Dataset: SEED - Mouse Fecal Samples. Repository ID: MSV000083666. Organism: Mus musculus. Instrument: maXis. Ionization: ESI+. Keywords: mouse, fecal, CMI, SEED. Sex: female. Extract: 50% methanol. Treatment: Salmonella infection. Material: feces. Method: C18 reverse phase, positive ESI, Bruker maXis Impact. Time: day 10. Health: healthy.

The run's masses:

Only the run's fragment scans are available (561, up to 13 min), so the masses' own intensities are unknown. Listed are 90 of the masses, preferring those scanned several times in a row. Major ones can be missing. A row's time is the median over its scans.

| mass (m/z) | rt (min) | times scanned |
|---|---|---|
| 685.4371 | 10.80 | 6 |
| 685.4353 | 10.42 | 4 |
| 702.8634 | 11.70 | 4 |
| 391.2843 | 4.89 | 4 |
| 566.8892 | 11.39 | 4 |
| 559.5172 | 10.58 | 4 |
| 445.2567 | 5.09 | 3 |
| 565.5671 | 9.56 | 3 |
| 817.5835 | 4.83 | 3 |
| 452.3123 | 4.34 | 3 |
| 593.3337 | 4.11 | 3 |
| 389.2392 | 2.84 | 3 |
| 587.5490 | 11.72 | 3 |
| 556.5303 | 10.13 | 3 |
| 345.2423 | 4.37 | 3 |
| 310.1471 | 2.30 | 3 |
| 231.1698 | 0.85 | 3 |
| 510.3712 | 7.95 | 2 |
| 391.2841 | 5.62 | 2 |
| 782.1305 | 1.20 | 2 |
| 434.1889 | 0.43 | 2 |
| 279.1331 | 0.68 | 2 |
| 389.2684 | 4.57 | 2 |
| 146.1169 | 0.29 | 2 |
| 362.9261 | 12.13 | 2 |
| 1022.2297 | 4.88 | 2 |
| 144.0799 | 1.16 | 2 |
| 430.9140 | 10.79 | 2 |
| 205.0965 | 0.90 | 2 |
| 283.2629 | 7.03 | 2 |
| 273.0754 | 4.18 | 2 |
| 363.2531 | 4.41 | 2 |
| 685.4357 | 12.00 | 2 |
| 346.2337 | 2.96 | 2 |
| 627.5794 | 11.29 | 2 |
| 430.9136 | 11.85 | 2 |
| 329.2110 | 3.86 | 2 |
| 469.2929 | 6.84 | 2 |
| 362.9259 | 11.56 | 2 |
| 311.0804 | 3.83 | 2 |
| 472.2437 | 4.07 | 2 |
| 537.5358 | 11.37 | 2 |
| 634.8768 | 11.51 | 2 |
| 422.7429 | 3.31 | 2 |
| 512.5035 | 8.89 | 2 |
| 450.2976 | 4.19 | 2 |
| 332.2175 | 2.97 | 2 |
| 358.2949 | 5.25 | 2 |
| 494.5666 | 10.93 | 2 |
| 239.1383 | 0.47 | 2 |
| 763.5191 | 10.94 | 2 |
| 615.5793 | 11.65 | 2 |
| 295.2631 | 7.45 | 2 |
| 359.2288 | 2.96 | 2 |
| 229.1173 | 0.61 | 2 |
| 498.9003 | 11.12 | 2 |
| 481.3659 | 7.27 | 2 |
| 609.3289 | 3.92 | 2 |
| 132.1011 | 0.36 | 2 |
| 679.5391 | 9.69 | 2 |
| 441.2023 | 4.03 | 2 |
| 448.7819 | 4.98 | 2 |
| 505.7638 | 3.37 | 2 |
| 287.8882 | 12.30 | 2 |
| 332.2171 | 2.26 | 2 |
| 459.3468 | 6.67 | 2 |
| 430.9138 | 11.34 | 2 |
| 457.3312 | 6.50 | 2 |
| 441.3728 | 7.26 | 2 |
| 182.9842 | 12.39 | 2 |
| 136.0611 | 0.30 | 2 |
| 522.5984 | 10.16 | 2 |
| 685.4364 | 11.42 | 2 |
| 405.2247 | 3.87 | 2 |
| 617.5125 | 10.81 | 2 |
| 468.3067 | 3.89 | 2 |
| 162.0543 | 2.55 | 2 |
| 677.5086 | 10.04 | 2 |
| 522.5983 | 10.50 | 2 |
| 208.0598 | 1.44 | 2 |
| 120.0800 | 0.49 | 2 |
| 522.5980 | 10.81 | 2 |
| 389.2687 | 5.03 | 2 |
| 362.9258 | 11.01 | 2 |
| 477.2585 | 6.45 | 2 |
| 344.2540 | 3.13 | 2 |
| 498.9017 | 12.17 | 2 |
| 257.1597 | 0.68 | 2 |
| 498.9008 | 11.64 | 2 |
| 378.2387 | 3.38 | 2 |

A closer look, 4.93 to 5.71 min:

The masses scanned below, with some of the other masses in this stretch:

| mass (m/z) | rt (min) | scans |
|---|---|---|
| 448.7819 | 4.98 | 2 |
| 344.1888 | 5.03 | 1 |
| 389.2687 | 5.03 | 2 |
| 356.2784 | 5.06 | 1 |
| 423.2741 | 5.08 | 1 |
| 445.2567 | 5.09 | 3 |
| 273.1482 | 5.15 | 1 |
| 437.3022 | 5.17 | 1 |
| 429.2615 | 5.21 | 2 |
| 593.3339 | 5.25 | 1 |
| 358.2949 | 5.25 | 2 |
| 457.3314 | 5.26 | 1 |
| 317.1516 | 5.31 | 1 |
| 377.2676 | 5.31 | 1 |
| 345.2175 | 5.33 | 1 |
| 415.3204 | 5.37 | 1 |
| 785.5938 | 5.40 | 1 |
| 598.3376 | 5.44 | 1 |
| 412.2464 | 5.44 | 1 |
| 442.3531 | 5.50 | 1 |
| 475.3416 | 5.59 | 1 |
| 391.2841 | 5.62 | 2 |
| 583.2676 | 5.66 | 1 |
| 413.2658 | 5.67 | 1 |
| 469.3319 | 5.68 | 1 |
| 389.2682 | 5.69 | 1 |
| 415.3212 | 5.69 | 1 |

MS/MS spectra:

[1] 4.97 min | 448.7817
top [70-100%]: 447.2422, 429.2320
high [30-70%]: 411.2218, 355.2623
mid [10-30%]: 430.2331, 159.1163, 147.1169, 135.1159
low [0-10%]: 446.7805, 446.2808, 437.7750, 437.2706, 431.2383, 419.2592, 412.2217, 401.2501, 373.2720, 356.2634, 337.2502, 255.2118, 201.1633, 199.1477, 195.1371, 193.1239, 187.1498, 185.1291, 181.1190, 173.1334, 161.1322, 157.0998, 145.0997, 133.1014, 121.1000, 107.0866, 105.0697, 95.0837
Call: Small ions: 161.1322 C12H17+, 159.1163 C12H15+, 135.1159 C10H15+, 121.1000 C9H13+, 105.0697 C8H9+.

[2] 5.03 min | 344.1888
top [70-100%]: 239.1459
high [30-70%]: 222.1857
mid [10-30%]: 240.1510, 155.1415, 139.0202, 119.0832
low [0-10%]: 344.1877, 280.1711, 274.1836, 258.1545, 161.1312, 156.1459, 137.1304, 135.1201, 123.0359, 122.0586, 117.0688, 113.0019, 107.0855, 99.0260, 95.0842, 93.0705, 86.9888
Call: Small ions: 161.1312 C12H17+, 117.0688 C9H9+, 107.0855 C8H11+.

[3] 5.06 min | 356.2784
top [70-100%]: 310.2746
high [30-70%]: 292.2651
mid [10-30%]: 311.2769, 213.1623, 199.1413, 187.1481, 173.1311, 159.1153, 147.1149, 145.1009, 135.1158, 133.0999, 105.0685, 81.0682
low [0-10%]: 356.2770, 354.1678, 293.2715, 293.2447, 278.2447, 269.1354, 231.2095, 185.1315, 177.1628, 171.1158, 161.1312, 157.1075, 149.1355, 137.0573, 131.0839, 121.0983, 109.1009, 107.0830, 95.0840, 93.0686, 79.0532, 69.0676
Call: The ion is C20H38NO4+. This scan alone may not settle the call.

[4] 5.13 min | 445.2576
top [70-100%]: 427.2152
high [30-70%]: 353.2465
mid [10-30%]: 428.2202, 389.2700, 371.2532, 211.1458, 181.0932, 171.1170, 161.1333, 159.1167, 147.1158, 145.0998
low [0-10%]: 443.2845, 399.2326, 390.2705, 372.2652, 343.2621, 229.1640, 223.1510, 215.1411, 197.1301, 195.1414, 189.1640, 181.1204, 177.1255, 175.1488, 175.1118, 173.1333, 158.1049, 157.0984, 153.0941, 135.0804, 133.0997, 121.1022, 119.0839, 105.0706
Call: Best ion formula, uncertain: C24H38NaO6+. This scan alone may not settle the call.

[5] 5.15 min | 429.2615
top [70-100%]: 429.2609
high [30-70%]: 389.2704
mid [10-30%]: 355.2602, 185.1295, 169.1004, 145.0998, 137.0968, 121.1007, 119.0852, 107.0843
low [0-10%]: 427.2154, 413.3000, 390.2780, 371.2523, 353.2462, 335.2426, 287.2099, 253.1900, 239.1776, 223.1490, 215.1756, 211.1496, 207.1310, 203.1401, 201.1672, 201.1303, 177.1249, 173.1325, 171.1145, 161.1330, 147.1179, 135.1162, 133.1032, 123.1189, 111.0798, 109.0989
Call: Ion C24H38NaO5+, likely [M+Na]+ of C24H38O5; structure open. This ion alone may not settle the call. Confidence 0.72.
Peaks: 107.0843 = C8H11+ | 111.0798 = C7H11O+ | 119.0852 = C9H11+ | 121.1007 = C9H13+ | 135.1162 = C10H15+ | 145.0998 = C11H13+ | 169.1004 = C13H13+ | 173.1325 = C13H17+ | 177.1249 = C10H18NaO+ | 203.1401 = C12H20NaO+ | 239.1776 = C18H23+ | 353.2462 = C24H33O2+ | 355.2602 = C22H36NaO2+ | 371.2523 = C22H36NaO3+ | 429.2609 = C24H38NaO5+ (precursor)

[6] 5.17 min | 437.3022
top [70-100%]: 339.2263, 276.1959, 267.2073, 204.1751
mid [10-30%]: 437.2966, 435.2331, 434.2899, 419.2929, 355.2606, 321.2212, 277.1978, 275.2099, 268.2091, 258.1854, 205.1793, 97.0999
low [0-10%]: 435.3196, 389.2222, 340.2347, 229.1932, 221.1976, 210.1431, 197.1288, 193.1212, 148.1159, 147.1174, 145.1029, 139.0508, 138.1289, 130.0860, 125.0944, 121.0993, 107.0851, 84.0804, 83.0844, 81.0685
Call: Best ion formula, uncertain: C27H42NaO3+. This ion alone may not settle the call.

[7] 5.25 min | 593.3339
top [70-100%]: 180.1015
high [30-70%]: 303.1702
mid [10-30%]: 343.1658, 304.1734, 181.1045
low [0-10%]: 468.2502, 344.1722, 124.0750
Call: [M+H]+ of C33H44N4O6; best candidate, uncertain: Urobilinogen, CCC1=C(C)C(Cc2[nH]c(Cc3[nH]c(CC4NC(=O)C(C)=C4CC)c(C)c3CCC(=O)O)c(CCC(=O)O)c2C)NC1=O. Confidence 0.65.
Peaks: 124.0750 = C7H10NO+ | 180.1015 = C10H14NO2+ | 303.1702 = C17H23N2O3+ | 343.1658 = C22H21N3O+• | 468.2502 = C31H34NO3+
Ranked candidates for C33H44N4O6 [M+H]+: Urobilinogen, CCC1=C(C)C(Cc2[nH]c(Cc3[nH]c(CC4NC(=O)C(C)=C4CC)c(C)c3CCC(=O)O)c(CCC(=O)O)c2C)NC1=O: 65% | CCC1=C(C)C(Cc2[nH]c(Cc3[nH]c(CC4NC(=O)C(CC)=C4C)c(C)c3CCC(=O)O)c(CCC(=O)O)c2C)NC1=O: 6% | none of these: 29%

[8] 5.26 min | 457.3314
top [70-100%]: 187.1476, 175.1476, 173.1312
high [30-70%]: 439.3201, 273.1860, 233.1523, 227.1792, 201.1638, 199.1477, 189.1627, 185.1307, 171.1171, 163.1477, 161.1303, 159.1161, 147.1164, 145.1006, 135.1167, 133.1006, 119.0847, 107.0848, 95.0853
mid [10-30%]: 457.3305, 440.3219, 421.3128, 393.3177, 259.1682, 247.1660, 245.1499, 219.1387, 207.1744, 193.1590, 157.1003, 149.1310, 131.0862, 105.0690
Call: Ion C29H45O4+, likely [M+H]+ of C29H44O4; structure open. Confidence 0.86.
Peaks: 95.0853 = C7H11+ | 105.0690 = C8H9+ | 107.0848 = C8H11+ | 119.0847 = C9H11+ | 133.1006 = C10H13+ | 135.1167 = C10H15+ | 145.1006 = C11H13+ | 147.1164 = C11H15+ | 149.1310 = C11H17+ | 157.1003 = C12H13+ | 159.1161 = C12H15+ | 163.1477 = C12H19+ | 173.1312 = C13H17+ | 175.1476 = C13H19+ | 185.1307 = C14H17+ | 187.1476 = C14H19+ | 189.1627 = C14H21+ | 199.1477 = C15H19+ | 227.1792 = C17H23+ | 233.1523 = C15H21O2+ | 259.1682 = C17H23O2+ | 439.3201 = C29H43O3+ | 457.3305 = C29H45O4+ (precursor)
Ranked candidates for C29H44O4 [M+H]+: 30-Norhederagenin, C=C1CCC2(C(=O)O)CCC3(C)C(=CCC4C5(C)CCC(O)C(C)(CO)C5CCC43C)C2C1: 17% | none of these: 83%

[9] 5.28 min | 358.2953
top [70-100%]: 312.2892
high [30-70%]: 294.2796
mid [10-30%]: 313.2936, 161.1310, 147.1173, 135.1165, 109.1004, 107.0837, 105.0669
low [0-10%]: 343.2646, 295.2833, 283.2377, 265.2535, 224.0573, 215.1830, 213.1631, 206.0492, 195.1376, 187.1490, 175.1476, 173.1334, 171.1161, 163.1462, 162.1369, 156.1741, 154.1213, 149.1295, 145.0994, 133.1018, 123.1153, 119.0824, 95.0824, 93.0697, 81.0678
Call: Best ion formula, uncertain: C20H40NO4+. The call may need more than this one scan. Confidence 0.55.
Peaks: 93.0697 = C7H9+ | 109.1004 = C8H13+ | 123.1153 = C9H15+ | 135.1165 = C10H15+ | 154.1213 = C9H16NO+ | 156.1741 = C10H22N+ | 161.1310 = C12H17+ | 171.1161 = C13H15+ | 175.1476 = C13H19+ | 195.1376 = C12H19O2+ | 312.2892 = C19H38NO2+

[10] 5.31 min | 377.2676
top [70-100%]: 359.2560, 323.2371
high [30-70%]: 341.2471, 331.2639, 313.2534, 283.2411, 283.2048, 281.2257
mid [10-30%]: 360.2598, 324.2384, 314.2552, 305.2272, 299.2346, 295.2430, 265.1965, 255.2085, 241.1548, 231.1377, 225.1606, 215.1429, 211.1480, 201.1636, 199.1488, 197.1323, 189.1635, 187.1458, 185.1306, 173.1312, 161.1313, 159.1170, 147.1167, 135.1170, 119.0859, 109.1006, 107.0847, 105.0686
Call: The ion is C23H37O4+. Confidence 1.00.
Peaks: 105.0686 = C8H9+ | 107.0847 = C8H11+ | 109.1006 = C8H13+ | 119.0859 = C9H11+ | 135.1170 = C10H15+ | 147.1167 = C11H15+ | 159.1170 = C12H15+ | 161.1313 = C12H17+ | 173.1312 = C13H17+ | 185.1306 = C14H17+ | 189.1635 = C14H21+ | 197.1323 = C15H17+ | 201.1636 = C15H21+ | 215.1429 = C15H19O+ | 231.1377 = C15H19O2+ | 255.2085 = C19H27+ | 281.2257 = C21H29+ | 283.2048 = C20H27O+ | 283.2411 = C21H31+ | 299.2346 = C21H31O+ | 341.2471 = C23H33O2+ | 359.2560 = C23H35O3+

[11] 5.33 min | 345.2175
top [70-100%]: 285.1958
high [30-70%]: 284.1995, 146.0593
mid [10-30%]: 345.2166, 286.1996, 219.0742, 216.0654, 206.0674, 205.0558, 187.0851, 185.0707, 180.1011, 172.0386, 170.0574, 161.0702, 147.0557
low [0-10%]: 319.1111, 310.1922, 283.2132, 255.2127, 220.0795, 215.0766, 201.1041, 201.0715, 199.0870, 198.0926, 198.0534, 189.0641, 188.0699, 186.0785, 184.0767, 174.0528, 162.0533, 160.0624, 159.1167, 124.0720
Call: Ion C20H29N2O3+, likely [M+H]+ of C20H28N2O3; structure open. Confidence 0.82.
Peaks: 146.0593 = C9H8NO+ | 159.1167 = C12H15+ | 161.0702 = C9H9N2O+ | 162.0533 = C9H8NO2+ | 172.0386 = C10H6NO2+ | 180.1011 = C10H14NO2+ | 185.0707 = C11H9N2O+ | 187.0851 = C11H11N2O+ | 188.0699 = C11H10NO2+ | 189.0641 = C10H9N2O2+ | 206.0674 = C10H10N2O3+• | 216.0654 = C12H10NO3+ | 284.1995 = C19H26NO+ | 285.1958 = C18H25N2O+ | 345.2166 = C20H29N2O3+ (precursor)

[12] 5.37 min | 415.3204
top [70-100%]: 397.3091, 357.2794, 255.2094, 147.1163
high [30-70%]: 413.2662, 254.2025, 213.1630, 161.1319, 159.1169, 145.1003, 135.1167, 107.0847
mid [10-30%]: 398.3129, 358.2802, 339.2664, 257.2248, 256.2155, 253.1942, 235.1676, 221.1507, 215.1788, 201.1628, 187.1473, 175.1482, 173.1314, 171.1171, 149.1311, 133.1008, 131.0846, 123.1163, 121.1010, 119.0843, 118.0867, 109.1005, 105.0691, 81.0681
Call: The ion is C27H43O3+. Confidence 1.00.
Peaks: 105.0691 = C8H9+ | 107.0847 = C8H11+ | 109.1005 = C8H13+ | 119.0843 = C9H11+ | 121.1010 = C9H13+ | 123.1163 = C9H15+ | 131.0846 = C10H11+ | 133.1008 = C10H13+ | 135.1167 = C10H15+ | 145.1003 = C11H13+ | 147.1163 = C11H15+ | 149.1311 = C11H17+ | 159.1169 = C12H15+ | 161.1319 = C12H17+ | 173.1314 = C13H17+ | 175.1482 = C13H19+ | 187.1473 = C14H19+ | 201.1628 = C15H21+ | 213.1630 = C16H21+ | 215.1788 = C16H23+ | 235.1676 = C15H23O2+ | 253.1942 = C19H25+ | 254.2025 = C19H26+• | 255.2094 = C19H27+ | 257.2248 = C19H29+ | 339.2664 = C24H35O+ | 397.3091 = C27H41O2+

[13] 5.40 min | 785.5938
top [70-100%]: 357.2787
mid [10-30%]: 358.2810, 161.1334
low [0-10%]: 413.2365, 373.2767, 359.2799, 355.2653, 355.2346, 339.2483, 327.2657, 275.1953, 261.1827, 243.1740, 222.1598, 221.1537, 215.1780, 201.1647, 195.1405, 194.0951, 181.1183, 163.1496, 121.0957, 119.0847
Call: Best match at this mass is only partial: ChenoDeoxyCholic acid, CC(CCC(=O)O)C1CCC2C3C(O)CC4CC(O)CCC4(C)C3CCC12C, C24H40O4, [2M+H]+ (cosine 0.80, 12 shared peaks).

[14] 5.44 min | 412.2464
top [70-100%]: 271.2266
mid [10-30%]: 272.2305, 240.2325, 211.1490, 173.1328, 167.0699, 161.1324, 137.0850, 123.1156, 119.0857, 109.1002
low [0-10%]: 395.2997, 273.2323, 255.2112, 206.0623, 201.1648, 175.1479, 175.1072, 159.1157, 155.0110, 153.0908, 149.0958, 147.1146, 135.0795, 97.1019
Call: Level 3: LPE 13:0 | C18H38NO7P | [M+H]+.
Peaks: 109.1002 = C8H13+ | 119.0857 = C9H11+ | 123.1156 = C9H15+ | 135.0795 = C9H11O+ | 149.0958 = C10H13O+ | 153.0908 = C9H13O2+ | 159.1157 = C12H15+ | 161.1324 = C12H17+ | 167.0699 = C9H11O3+ | 175.1479 = C13H19+ | 271.2266 = C16H31O3+

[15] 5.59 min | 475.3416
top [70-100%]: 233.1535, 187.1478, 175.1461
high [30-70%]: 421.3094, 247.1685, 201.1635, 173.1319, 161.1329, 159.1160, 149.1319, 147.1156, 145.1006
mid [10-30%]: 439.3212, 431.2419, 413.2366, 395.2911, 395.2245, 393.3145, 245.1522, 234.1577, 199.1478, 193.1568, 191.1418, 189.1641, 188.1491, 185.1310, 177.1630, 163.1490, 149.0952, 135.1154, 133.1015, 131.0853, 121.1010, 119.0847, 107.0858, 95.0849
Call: Ion C29H47O5+, likely [M+H]+ of C29H46O5; structure open. Confidence 0.91.
Peaks: 95.0849 = C7H11+ | 107.0858 = C8H11+ | 119.0847 = C9H11+ | 121.1010 = C9H13+ | 131.0853 = C10H11+ | 133.1015 = C10H13+ | 135.1154 = C10H15+ | 145.1006 = C11H13+ | 147.1156 = C11H15+ | 149.0952 = C10H13O+ | 149.1319 = C11H17+ | 159.1160 = C12H15+ | 173.1319 = C13H17+ | 177.1630 = C13H21+ | 185.1310 = C14H17+ | 187.1478 = C14H19+ | 191.1418 = C13H19O+ | 193.1568 = C13H21O+ | 199.1478 = C15H19+ | 201.1635 = C15H21+ | 233.1535 = C15H21O2+ | 245.1522 = C16H21O2+ | 247.1685 = C16H23O2+ | 393.3145 = C28H41O+ | 395.2911 = C27H39O2+ | 421.3094 = C29H41O2+

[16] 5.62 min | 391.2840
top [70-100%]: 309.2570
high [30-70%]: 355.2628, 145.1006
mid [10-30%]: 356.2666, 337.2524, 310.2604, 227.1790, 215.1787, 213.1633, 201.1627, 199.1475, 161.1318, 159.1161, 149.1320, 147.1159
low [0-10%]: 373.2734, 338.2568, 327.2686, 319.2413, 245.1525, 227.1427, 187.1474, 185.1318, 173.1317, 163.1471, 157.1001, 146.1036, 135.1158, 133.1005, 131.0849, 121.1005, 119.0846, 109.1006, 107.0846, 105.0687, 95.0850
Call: 12-Ketolithocholic acid, C24H38O4, [M+H]+, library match (level 2). SMILES CC(CCC(=O)O)C1CCC2C3CCC4CC(O)CCC4(C)C3CC(=O)C12C.
Peaks: 95.0850 = C7H11+ | 105.0687 = C8H9+ | 107.0846 = C8H11+ | 109.1006 = C8H13+ | 119.0846 = C9H11+ | 121.1005 = C9H13+ | 131.0849 = C10H11+ | 133.1005 = C10H13+ | 135.1158 = C10H15+ | 145.1006 = C11H13+ | 147.1159 = C11H15+ | 149.1320 = C11H17+ | 157.1001 = C12H13+ | 159.1161 = C12H15+ | 161.1318 = C12H17+ | 163.1471 = C12H19+ | 173.1317 = C13H17+ | 185.1318 = C14H17+ | 187.1474 = C14H19+ | 199.1475 = C15H19+ | 201.1627 = C15H21+ | 213.1633 = C16H21+ | 215.1787 = C16H23+ | 227.1790 = C17H23+ | 245.1525 = C16H21O2+ | 309.2570 = C23H33+ | 319.2413 = C24H31+ | 337.2524 = C24H33O+ | 355.2628 = C24H35O2+ | 373.2734 = C24H37O3+

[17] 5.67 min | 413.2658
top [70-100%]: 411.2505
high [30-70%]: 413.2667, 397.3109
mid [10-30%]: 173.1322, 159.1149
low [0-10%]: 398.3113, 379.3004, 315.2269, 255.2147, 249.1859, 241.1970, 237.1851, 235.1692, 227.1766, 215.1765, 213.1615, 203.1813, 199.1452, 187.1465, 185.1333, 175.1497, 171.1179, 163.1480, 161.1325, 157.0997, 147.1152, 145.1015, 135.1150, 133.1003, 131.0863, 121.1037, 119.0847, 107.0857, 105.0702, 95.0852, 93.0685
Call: Elutes with scan 16, and the two masses fit one molecule, C24H38O4, as [M+H]+ there and [M+Na]+ here. So this ion is probably C24H38NaO4+.

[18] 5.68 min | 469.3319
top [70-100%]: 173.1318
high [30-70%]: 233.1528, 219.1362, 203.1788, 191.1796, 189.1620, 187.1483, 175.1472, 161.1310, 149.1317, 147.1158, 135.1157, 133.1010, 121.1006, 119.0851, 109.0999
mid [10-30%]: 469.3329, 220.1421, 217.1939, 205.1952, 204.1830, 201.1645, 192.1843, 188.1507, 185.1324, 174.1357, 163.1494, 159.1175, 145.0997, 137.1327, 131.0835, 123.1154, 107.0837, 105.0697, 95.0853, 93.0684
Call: The ion is C30H45O4+. Confidence 1.00.
Peaks: 93.0684 = C7H9+ | 95.0853 = C7H11+ | 105.0697 = C8H9+ | 109.0999 = C8H13+ | 119.0851 = C9H11+ | 121.1006 = C9H13+ | 123.1154 = C9H15+ | 133.1010 = C10H13+ | 135.1157 = C10H15+ | 137.1327 = C10H17+ | 145.0997 = C11H13+ | 147.1158 = C11H15+ | 149.1317 = C11H17+ | 161.1310 = C12H17+ | 173.1318 = C13H17+ | 175.1472 = C13H19+ | 185.1324 = C14H17+ | 189.1620 = C14H21+ | 203.1788 = C15H23+ | 217.1939 = C16H25+ | 219.1362 = C14H19O2+ | 233.1528 = C15H21O2+ | 469.3329 = C30H45O4+ (precursor)

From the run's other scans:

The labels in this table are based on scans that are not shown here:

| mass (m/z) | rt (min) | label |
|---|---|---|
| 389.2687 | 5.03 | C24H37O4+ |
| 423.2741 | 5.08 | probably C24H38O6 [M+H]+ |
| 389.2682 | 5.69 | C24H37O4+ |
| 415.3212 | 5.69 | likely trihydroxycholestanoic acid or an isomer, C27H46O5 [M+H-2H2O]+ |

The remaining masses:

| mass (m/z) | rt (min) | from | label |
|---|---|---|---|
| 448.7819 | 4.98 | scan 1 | unknown |
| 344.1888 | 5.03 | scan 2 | unknown |
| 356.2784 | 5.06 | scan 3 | probably C20H38NO4+ |
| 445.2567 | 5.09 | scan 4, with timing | probably [M+Na]+ of the molecule that gives 423.2741 (C24H38O6) |
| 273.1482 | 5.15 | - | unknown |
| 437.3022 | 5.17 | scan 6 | tentatively C27H42NaO3+ |
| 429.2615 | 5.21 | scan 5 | probably C24H38O5 [M+Na]+ |
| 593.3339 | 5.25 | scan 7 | tentatively Urobilinogen, C33H44N4O6 [M+H]+ |
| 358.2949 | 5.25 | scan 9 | tentatively C20H40NO4+ |
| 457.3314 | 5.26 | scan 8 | probably C29H44O4 [M+H]+ |
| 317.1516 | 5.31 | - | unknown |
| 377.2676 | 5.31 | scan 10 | C23H37O4+ |
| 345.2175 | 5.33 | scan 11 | probably C20H28N2O3 [M+H]+ |
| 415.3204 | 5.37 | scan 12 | C27H43O3+ |
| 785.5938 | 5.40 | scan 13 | unknown |
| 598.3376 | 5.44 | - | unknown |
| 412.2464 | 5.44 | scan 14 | LPE 13:0, C18H38NO7P [M+H]+ |
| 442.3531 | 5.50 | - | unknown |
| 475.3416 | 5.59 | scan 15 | probably C29H46O5 [M+H]+ |
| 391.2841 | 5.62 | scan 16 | putatively 12-Ketolithocholic acid, C24H38O4 [M+H]+ |
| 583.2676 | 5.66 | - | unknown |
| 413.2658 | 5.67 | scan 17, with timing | probably [M+Na]+ of the molecule that gives 391.2841 (putatively 12-Ketolithocholic acid) |
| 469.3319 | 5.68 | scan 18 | C30H45O4+ |

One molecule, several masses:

- At 5.08 min, 2 masses probably come from one molecule, C24H38O6: 423.2741 [M+H]+ and 445.2567 [M+Na]+.
- At 5.62 min, 2 masses probably come from one molecule, putatively 12-Ketolithocholic acid (C24H38O4): 391.2841 [M+H]+ and 413.2658 [M+Na]+.